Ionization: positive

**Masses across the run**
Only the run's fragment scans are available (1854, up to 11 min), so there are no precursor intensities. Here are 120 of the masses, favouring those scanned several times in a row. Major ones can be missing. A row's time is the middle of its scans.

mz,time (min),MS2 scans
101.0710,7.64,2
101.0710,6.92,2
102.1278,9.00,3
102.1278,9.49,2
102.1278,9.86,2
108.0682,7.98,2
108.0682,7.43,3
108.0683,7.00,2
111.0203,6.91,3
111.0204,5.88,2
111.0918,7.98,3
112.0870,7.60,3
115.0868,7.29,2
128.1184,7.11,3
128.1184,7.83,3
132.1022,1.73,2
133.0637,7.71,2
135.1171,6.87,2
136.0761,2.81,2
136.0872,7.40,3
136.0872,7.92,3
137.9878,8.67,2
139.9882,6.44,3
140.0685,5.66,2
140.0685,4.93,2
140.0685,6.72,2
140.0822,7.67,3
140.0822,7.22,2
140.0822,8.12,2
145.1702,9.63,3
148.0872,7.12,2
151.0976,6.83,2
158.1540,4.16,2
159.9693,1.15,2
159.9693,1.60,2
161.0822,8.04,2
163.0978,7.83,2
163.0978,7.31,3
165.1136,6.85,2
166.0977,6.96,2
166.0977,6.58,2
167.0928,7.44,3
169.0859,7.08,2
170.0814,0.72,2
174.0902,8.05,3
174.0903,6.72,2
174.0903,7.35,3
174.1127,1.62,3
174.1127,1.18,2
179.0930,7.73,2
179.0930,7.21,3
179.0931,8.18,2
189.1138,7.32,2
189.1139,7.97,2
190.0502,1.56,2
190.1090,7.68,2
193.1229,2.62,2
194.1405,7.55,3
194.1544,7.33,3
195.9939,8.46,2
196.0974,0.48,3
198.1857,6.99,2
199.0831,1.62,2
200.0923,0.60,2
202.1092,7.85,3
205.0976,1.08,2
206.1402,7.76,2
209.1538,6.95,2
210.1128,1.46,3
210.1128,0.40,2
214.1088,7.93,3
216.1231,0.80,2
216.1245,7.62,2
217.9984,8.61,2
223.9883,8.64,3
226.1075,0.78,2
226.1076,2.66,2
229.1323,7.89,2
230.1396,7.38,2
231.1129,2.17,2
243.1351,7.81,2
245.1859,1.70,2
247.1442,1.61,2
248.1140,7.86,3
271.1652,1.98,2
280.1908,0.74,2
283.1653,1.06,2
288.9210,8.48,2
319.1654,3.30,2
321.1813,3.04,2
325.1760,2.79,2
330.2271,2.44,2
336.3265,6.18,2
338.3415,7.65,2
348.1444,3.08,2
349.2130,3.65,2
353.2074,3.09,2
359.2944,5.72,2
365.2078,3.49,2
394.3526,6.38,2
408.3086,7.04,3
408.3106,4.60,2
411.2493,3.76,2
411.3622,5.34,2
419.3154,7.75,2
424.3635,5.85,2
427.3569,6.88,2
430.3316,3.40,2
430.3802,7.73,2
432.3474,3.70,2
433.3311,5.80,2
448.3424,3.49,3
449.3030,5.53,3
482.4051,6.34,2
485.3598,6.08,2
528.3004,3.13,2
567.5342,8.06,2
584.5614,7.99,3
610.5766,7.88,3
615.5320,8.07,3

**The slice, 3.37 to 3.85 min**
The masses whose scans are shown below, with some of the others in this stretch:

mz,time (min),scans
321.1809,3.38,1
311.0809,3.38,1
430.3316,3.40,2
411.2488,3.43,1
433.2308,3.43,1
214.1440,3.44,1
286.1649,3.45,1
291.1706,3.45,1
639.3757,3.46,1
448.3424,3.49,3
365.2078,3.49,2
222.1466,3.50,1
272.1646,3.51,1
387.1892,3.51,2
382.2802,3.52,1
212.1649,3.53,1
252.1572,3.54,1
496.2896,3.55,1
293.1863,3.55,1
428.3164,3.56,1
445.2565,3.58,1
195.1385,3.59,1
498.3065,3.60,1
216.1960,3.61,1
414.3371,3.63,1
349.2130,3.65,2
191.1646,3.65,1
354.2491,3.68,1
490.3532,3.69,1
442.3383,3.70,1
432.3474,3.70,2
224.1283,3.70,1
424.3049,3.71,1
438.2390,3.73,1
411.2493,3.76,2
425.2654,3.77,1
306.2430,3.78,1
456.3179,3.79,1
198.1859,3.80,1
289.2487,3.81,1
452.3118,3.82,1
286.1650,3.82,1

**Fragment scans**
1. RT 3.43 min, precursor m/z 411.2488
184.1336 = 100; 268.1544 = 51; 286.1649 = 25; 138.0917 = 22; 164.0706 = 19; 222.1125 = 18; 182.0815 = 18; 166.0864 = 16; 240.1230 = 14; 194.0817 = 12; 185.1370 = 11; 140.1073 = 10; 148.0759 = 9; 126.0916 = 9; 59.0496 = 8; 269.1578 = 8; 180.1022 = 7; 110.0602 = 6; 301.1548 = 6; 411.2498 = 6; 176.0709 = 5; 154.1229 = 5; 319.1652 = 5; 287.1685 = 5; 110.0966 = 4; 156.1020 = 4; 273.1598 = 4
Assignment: Tentative composition C21H35N2O6+.
Annotated peaks: 411.2498 precursor; 286.1649 C14H24NO5+; 268.1544 C14H22NO4+; 240.1230 C12H18NO4+; 222.1125 C12H16NO3+; 194.0817 C10H12NO3+; 184.1336 C10H18NO2+; 182.0815 C9H12NO3+; 180.1022 C10H14NO2+; 176.0709 C10H10NO2+; 166.0864 C9H12NO2+; 164.0706 C9H10NO2+; 156.1020 C8H14NO2+; 154.1229 C9H16NO+; 148.0759 C9H10NO+; 140.1073 C8H14NO+; 138.0917 C8H12NO+; 126.0916 C7H12NO+; 110.0966 C7H12N+; 110.0602 C6H8NO+; 59.0496 C3H7O+

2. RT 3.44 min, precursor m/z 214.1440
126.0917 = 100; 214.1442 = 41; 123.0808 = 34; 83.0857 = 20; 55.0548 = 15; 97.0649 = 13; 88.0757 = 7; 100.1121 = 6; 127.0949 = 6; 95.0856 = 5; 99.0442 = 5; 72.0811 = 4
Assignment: Composition C11H20NO3+; not identified further.
Annotated peaks: 214.1442 precursor; 126.0917 C7H12NO+ (C4H8O2 lost); 123.0808 C8H11O+ (C3H9NO2 lost); 100.1121 C6H14N+; 99.0442 C5H7O2+; 97.0649 C6H9O+; 95.0856 C7H11+; 88.0757 C4H10NO+; 83.0857 C6H11+; 72.0811 C4H10N+; 55.0548 C4H7+

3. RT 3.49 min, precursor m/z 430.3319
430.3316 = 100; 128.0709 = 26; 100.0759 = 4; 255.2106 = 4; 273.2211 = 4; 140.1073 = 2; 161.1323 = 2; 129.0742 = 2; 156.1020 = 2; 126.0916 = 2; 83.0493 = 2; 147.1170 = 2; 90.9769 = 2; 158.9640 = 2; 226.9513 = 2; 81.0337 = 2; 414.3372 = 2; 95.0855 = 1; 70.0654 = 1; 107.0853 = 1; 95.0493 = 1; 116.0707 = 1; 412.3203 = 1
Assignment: Composition C27H44NO3+; not identified further.
Annotated peaks: 430.3316 precursor; 273.2211 C19H29O+; 255.2106 C19H27+; 161.1323 C12H17+; 156.1020 C8H14NO2+; 147.1170 C11H15+; 140.1073 C8H14NO+; 128.0709 C6H10NO2+; 126.0916 C7H12NO+; 116.0707 C5H10NO2+; 107.0853 C8H11+; 100.0759 C5H10NO+; 95.0855 C7H11+; 95.0493 C6H7O+; 83.0493 C5H7O+; 81.0337 C5H5O+; 70.0654 C4H8N+

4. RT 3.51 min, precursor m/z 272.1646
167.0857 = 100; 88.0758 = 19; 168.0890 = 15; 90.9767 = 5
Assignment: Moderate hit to Diphenhydramine-N-oxide, C[N+](C)([O-])CCOC(c1ccccc1)c1ccccc1; C17H21NO2 as [M+H]+. The formula is firmer than the structure.
Annotated peaks: 167.0857 C13H11+; 88.0758 C4H10NO+

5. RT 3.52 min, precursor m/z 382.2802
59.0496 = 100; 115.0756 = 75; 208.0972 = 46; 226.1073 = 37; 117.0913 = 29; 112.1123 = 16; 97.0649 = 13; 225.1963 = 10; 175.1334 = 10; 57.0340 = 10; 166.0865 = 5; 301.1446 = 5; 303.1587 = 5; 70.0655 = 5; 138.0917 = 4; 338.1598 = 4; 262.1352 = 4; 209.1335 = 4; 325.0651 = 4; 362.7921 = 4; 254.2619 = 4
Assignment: Ion C18H40NO7+, likely [M+NH4]+ of C18H36O7; structure open. Class: Organooxygen compounds.
Annotated peaks: 209.1335 C16H17+; 175.1334 C9H19O3+; 166.0865 C9H12NO2+; 117.0913 C6H13O2+; 115.0756 C6H11O2+; 97.0649 C6H9O+; 59.0496 C3H7O+; 57.0340 C3H5O+

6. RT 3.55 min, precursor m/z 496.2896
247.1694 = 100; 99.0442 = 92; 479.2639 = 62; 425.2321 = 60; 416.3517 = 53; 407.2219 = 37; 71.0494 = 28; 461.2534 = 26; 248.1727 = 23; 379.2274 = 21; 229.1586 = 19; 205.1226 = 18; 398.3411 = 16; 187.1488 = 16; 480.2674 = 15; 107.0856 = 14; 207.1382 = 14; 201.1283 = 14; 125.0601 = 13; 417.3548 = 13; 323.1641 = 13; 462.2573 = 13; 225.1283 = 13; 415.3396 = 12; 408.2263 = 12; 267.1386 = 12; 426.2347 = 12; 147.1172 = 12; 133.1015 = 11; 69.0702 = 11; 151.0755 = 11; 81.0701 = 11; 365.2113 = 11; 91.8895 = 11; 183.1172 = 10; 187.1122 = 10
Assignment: Ion C26H42NO8+, likely [M+NH4]+ of C26H38O8; structure open. This scan alone may not settle the call.
Annotated peaks: 479.2639 C26H39O8+ (NH3 lost); 461.2534 C26H37O7+ (H2O + NH3 lost); 425.2321 C26H33O5+; 407.2219 C26H31O4+; 379.2274 C25H31O3+; 365.2113 C24H29O3+; 267.1386 C18H19O2+; 247.1694 C16H23O2+; 229.1586 C16H21O+; 225.1283 C16H17O+; 207.1382 C13H19O2+; 205.1226 C13H17O2+; 201.1283 C14H17O+; 187.1488 C14H19+; 187.1122 C13H15O+; 183.1172 C14H15+; 151.0755 C9H11O2+; 147.1172 C11H15+; 133.1015 C10H13+; 125.0601 C7H9O2+; 107.0856 C8H11+; 99.0442 C5H7O2+; 81.0701 C6H9+; 71.0494 C4H7O+; 69.0702 C5H9+

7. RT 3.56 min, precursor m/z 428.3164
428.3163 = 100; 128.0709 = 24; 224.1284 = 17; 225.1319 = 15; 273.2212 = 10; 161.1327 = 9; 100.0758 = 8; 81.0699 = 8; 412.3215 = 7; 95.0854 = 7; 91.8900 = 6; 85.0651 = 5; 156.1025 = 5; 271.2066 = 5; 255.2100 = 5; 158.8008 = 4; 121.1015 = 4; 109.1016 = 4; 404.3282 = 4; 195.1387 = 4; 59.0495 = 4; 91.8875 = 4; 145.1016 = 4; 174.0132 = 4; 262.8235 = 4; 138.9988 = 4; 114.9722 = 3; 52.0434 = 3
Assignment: Tentative composition C27H42NO3+.
Annotated peaks: 428.3163 precursor; 273.2212 C19H29O+; 271.2066 C19H27O+; 224.1284 C12H18NO3+; 195.1387 C12H19O2+; 161.1327 C12H17+; 156.1025 C8H14NO2+; 145.1016 C11H13+; 128.0709 C6H10NO2+; 121.1015 C9H13+; 109.1016 C8H13+; 100.0758 C5H10NO+; 95.0854 C7H11+; 85.0651 C5H9O+; 81.0699 C6H9+; 59.0495 C3H7O+

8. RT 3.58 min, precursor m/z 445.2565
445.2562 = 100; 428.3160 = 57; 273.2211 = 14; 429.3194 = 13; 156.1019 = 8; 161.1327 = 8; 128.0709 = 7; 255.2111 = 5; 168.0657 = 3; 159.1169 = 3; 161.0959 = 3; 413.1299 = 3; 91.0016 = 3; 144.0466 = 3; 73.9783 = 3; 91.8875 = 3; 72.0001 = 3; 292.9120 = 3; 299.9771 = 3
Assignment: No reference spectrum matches. No confident formula. By mass alone: 168.0657 C8H10NO3+, 161.1327 C12H17+, 161.0959 C11H13O+, 159.1169 C12H15+, 156.1019 C8H14NO2+, 128.0709 C6H10NO2+.

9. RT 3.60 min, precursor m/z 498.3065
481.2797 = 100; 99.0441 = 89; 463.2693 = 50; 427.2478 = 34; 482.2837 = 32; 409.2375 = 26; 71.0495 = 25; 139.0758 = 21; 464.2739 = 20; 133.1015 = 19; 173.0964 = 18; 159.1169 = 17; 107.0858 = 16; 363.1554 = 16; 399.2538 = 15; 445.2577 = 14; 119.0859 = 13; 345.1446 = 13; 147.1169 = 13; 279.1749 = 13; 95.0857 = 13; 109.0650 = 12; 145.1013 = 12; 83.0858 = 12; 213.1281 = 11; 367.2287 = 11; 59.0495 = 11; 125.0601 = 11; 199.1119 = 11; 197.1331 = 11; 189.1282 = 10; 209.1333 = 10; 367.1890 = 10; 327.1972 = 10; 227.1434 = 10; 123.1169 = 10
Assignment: Ion C26H44NO8+, likely [M+NH4]+ of C26H40O8; structure open.
Annotated peaks: 481.2797 C26H41O8+ (NH3 lost); 463.2693 C26H39O7+ (H2O + NH3 lost); 427.2478 C26H35O5+; 409.2375 C26H33O4+; 399.2538 C25H35O4+; 227.1434 C16H19O+; 213.1281 C15H17O+; 209.1333 C16H17+; 199.1119 C14H15O+; 197.1331 C15H17+; 189.1282 C13H17O+; 173.0964 C12H13O+; 159.1169 C12H15+; 147.1169 C11H15+; 145.1013 C11H13+; 139.0758 C8H11O2+; 133.1015 C10H13+; 125.0601 C7H9O2+; 123.1169 C9H15+; 119.0859 C9H11+; 109.0650 C7H9O+; 107.0858 C8H11+; 99.0441 C5H7O2+; 95.0857 C7H11+; 83.0858 C6H11+; 71.0495 C4H7O+; 59.0495 C3H7O+

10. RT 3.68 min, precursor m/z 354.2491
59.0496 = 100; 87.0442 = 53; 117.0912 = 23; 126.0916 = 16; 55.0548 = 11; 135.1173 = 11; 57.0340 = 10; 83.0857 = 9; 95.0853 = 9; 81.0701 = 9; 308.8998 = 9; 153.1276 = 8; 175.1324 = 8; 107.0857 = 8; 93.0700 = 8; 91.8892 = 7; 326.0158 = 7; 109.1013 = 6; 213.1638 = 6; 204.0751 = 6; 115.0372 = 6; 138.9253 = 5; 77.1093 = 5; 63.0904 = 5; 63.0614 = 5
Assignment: Ion C16H36NO7+, likely [M+NH4]+ of C16H32O7; structure open.
Annotated peaks: 175.1324 C9H19O3+; 153.1276 C10H17O+; 135.1173 C10H15+; 117.0912 C6H13O2+; 109.1013 C8H13+; 107.0857 C8H11+; 95.0853 C7H11+; 93.0700 C7H9+; 87.0442 C4H7O2+; 83.0857 C6H11+; 81.0701 C6H9+; 59.0496 C3H7O+; 57.0340 C3H5O+; 55.0548 C4H7+
Candidates for C16H32O7 [M+NH4]+, with the chance of each: CC(O)COC(C)COC(C)COC(C)COC(C)COC=O (in silico) 0.11; CC(COC(C)COC(C)COC(C)COC(C)CO)OC=O (in silico) 0.05; other 0.84

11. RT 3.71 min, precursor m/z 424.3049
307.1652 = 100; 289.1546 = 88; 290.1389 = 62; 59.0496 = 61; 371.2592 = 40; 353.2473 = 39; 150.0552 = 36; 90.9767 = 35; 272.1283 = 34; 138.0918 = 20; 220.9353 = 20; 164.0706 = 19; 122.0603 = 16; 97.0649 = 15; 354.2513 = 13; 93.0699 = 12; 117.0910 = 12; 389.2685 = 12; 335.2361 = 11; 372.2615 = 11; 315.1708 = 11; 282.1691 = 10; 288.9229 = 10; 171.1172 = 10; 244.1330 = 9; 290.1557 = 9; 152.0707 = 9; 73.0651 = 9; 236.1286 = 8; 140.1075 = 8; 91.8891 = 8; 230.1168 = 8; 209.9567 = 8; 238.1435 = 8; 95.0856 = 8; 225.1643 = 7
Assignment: Composition C24H42NO5+; not identified further. This scan alone may not settle the call. Much of the strong signal is not assigned to this ion.

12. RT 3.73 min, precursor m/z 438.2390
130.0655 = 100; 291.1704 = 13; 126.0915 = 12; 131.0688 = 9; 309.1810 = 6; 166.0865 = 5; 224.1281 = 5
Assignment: Ion C25H32N3O4+, likely [M+H]+ of C25H31N3O4; structure open.
Annotated peaks: 309.1810 C16H25N2O4+; 291.1704 C16H23N2O3+; 224.1281 C12H18NO3+; 166.0865 C9H12NO2+; 130.0655 C9H8N+; 126.0915 C7H12NO+

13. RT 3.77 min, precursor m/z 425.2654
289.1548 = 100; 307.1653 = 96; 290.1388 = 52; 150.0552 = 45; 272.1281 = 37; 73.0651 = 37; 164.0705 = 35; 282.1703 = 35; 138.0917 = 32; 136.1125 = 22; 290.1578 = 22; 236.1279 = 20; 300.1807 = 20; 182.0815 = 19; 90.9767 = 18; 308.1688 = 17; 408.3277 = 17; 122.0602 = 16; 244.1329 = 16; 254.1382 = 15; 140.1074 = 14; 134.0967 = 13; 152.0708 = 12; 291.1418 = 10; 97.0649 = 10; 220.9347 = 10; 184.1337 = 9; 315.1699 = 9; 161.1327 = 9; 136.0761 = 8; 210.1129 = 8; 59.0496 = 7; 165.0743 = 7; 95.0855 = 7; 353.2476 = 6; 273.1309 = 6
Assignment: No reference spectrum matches. No confident formula. By mass alone: 161.1327 C12H17+, 152.0708 C8H10NO2+, 140.1074 C8H14NO+, 138.0917 C8H12NO+, 136.1125 C9H14N+, 136.0761 C8H10NO+, 134.0967 C9H12N+, 122.0602 C7H8NO+, 97.0649 C6H9O+, 95.0855 C7H11+, 73.0651 C4H9O+, 59.0496 C3H7O+.

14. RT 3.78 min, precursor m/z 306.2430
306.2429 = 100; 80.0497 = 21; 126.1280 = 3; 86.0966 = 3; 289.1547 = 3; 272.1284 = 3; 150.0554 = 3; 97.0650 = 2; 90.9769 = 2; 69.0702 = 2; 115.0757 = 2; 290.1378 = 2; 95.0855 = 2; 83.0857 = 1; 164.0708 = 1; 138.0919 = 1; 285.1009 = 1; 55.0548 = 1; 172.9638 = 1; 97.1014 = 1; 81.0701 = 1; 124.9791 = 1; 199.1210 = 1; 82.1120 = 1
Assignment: Composition C19H32NO2+; not identified further. This scan alone may not settle the call.
Annotated peaks: 306.2429 precursor; 164.0708 C9H10NO2+; 150.0554 C8H8NO2+; 138.0919 C8H12NO+; 126.1280 C8H16N+; 115.0757 C6H11O2+; 97.1014 C7H13+; 97.0650 C6H9O+; 95.0855 C7H11+; 86.0966 C5H12N+; 83.0857 C6H11+; 81.0701 C6H9+; 80.0497 C5H6N+; 69.0702 C5H9+; 55.0548 C4H7+

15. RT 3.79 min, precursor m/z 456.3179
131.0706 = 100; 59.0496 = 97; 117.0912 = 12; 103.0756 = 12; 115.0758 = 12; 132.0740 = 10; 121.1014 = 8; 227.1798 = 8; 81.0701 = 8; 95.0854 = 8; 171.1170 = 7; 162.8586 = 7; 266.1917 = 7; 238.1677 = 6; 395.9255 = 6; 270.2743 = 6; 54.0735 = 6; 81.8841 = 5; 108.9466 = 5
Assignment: Ion C21H46NO9+, likely [M+NH4]+ of C21H42O9; structure open. This scan alone may not settle the call.
Annotated peaks: 227.1798 C17H23+; 171.1170 C13H15+; 131.0706 C6H11O3+; 121.1014 C9H13+; 117.0912 C6H13O2+; 115.0758 C6H11O2+; 103.0756 C5H11O2+; 95.0854 C7H11+; 81.0701 C6H9+; 59.0496 C3H7O+
Candidates for C21H42O9 [M+NH4]+, with the chance of each: CC(O)COC(C)COC(C)COC(C)COC(C)COC(C)COC(C)C(=O)O (in silico) 0.11; CC(O)COC(C)COC(C)COC(C)COC(C)COC(C)COCCC(=O)O 0.03; other 0.86

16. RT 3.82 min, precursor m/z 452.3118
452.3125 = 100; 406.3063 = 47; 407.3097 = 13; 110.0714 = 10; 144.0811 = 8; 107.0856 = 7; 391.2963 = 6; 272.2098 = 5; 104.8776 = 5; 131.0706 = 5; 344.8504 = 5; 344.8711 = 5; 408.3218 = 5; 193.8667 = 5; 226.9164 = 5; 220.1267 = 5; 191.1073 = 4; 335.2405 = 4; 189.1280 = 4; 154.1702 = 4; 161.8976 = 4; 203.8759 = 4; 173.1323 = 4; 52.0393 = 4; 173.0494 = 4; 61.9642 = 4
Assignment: Ion C24H42N3O5+, likely [M+H]+ of C24H41N3O5; structure open. This scan alone may not settle the call.
Annotated peaks: 452.3125 precursor; 408.3218 C23H42N3O3+ (CO2 lost); 406.3063 C23H40N3O3+ (CH2O2 lost); 391.2963 C23H39N2O3+ (CH3NO2 lost); 191.1073 C12H15O2+; 189.1280 C13H17O+; 173.1323 C13H17+; 144.0811 C10H10N+; 131.0706 C6H11O3+; 110.0714 C5H8N3+; 107.0856 C8H11+
Candidates for C24H41N3O5 [M+H]+, with the chance of each: O=C(O)CCCCCCCCCCCCCCCCC(=O)NC(Cc1cnc[nH]1)C(=O)O (in silico) 0.13; other 0.87

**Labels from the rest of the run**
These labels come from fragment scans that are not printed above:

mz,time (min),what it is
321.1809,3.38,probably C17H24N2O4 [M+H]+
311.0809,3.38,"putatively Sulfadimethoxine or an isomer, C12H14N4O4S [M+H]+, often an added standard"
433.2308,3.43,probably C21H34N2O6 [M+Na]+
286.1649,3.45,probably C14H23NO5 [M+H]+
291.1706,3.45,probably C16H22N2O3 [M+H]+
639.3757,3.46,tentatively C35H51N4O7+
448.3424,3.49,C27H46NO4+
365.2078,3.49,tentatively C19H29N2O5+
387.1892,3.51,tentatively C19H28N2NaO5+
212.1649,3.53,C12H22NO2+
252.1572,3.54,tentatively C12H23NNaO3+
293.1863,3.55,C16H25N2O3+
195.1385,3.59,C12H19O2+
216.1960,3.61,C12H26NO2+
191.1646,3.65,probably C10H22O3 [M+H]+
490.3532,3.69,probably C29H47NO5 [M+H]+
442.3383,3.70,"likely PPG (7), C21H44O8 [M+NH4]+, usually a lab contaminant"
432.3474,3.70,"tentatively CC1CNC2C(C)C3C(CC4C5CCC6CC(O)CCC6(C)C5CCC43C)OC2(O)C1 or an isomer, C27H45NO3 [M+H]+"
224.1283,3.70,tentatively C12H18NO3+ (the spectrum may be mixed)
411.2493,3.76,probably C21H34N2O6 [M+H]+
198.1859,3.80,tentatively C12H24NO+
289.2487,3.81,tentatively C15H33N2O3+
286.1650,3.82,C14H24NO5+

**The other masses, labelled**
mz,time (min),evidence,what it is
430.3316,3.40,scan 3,C27H44NO3+
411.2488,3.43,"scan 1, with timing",probably [M+H]+ of the molecule that gives 433.2308 (C21H34N2O6)
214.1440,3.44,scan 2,C11H20NO3+
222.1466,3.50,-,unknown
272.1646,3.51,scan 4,"tentatively Diphenhydramine-N-oxide or an isomer, C17H21NO2 [M+H]+"
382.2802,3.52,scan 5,probably C18H36O7 [M+NH4]+
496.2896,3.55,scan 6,probably C26H38O8 [M+NH4]+
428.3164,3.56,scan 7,tentatively C27H42NO3+
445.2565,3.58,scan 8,unknown
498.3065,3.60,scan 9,probably C26H40O8 [M+NH4]+
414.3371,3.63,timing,probably [M+H-H2O]+ of the molecule that gives 432.3474 (C27H45NO3)
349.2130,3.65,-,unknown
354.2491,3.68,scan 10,probably C16H32O7 [M+NH4]+
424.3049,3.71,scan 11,probably C24H42NO5+ (the spectrum may be mixed)
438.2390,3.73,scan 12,probably C25H31N3O4 [M+H]+
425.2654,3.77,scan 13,unknown
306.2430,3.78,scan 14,probably C19H32NO2+
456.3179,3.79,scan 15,probably C21H42O9 [M+NH4]+
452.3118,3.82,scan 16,probably C24H41N3O5 [M+H]+

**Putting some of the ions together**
- At 3.43 min, 2 masses probably come from one molecule, C21H34N2O6: 433.2308 [M+Na]+ and 411.2488 [M+H]+.
- At 3.70 min, 2 masses probably come from one molecule, tentatively CC1CNC2C(C)C3C(CC4C5CCC6CC(O)CCC6(C)C5CCC43C)OC2(O)C1 or an isomer (C27H45NO3): 432.3474 [M+H]+ and 414.3371 [M+H-H2O]+.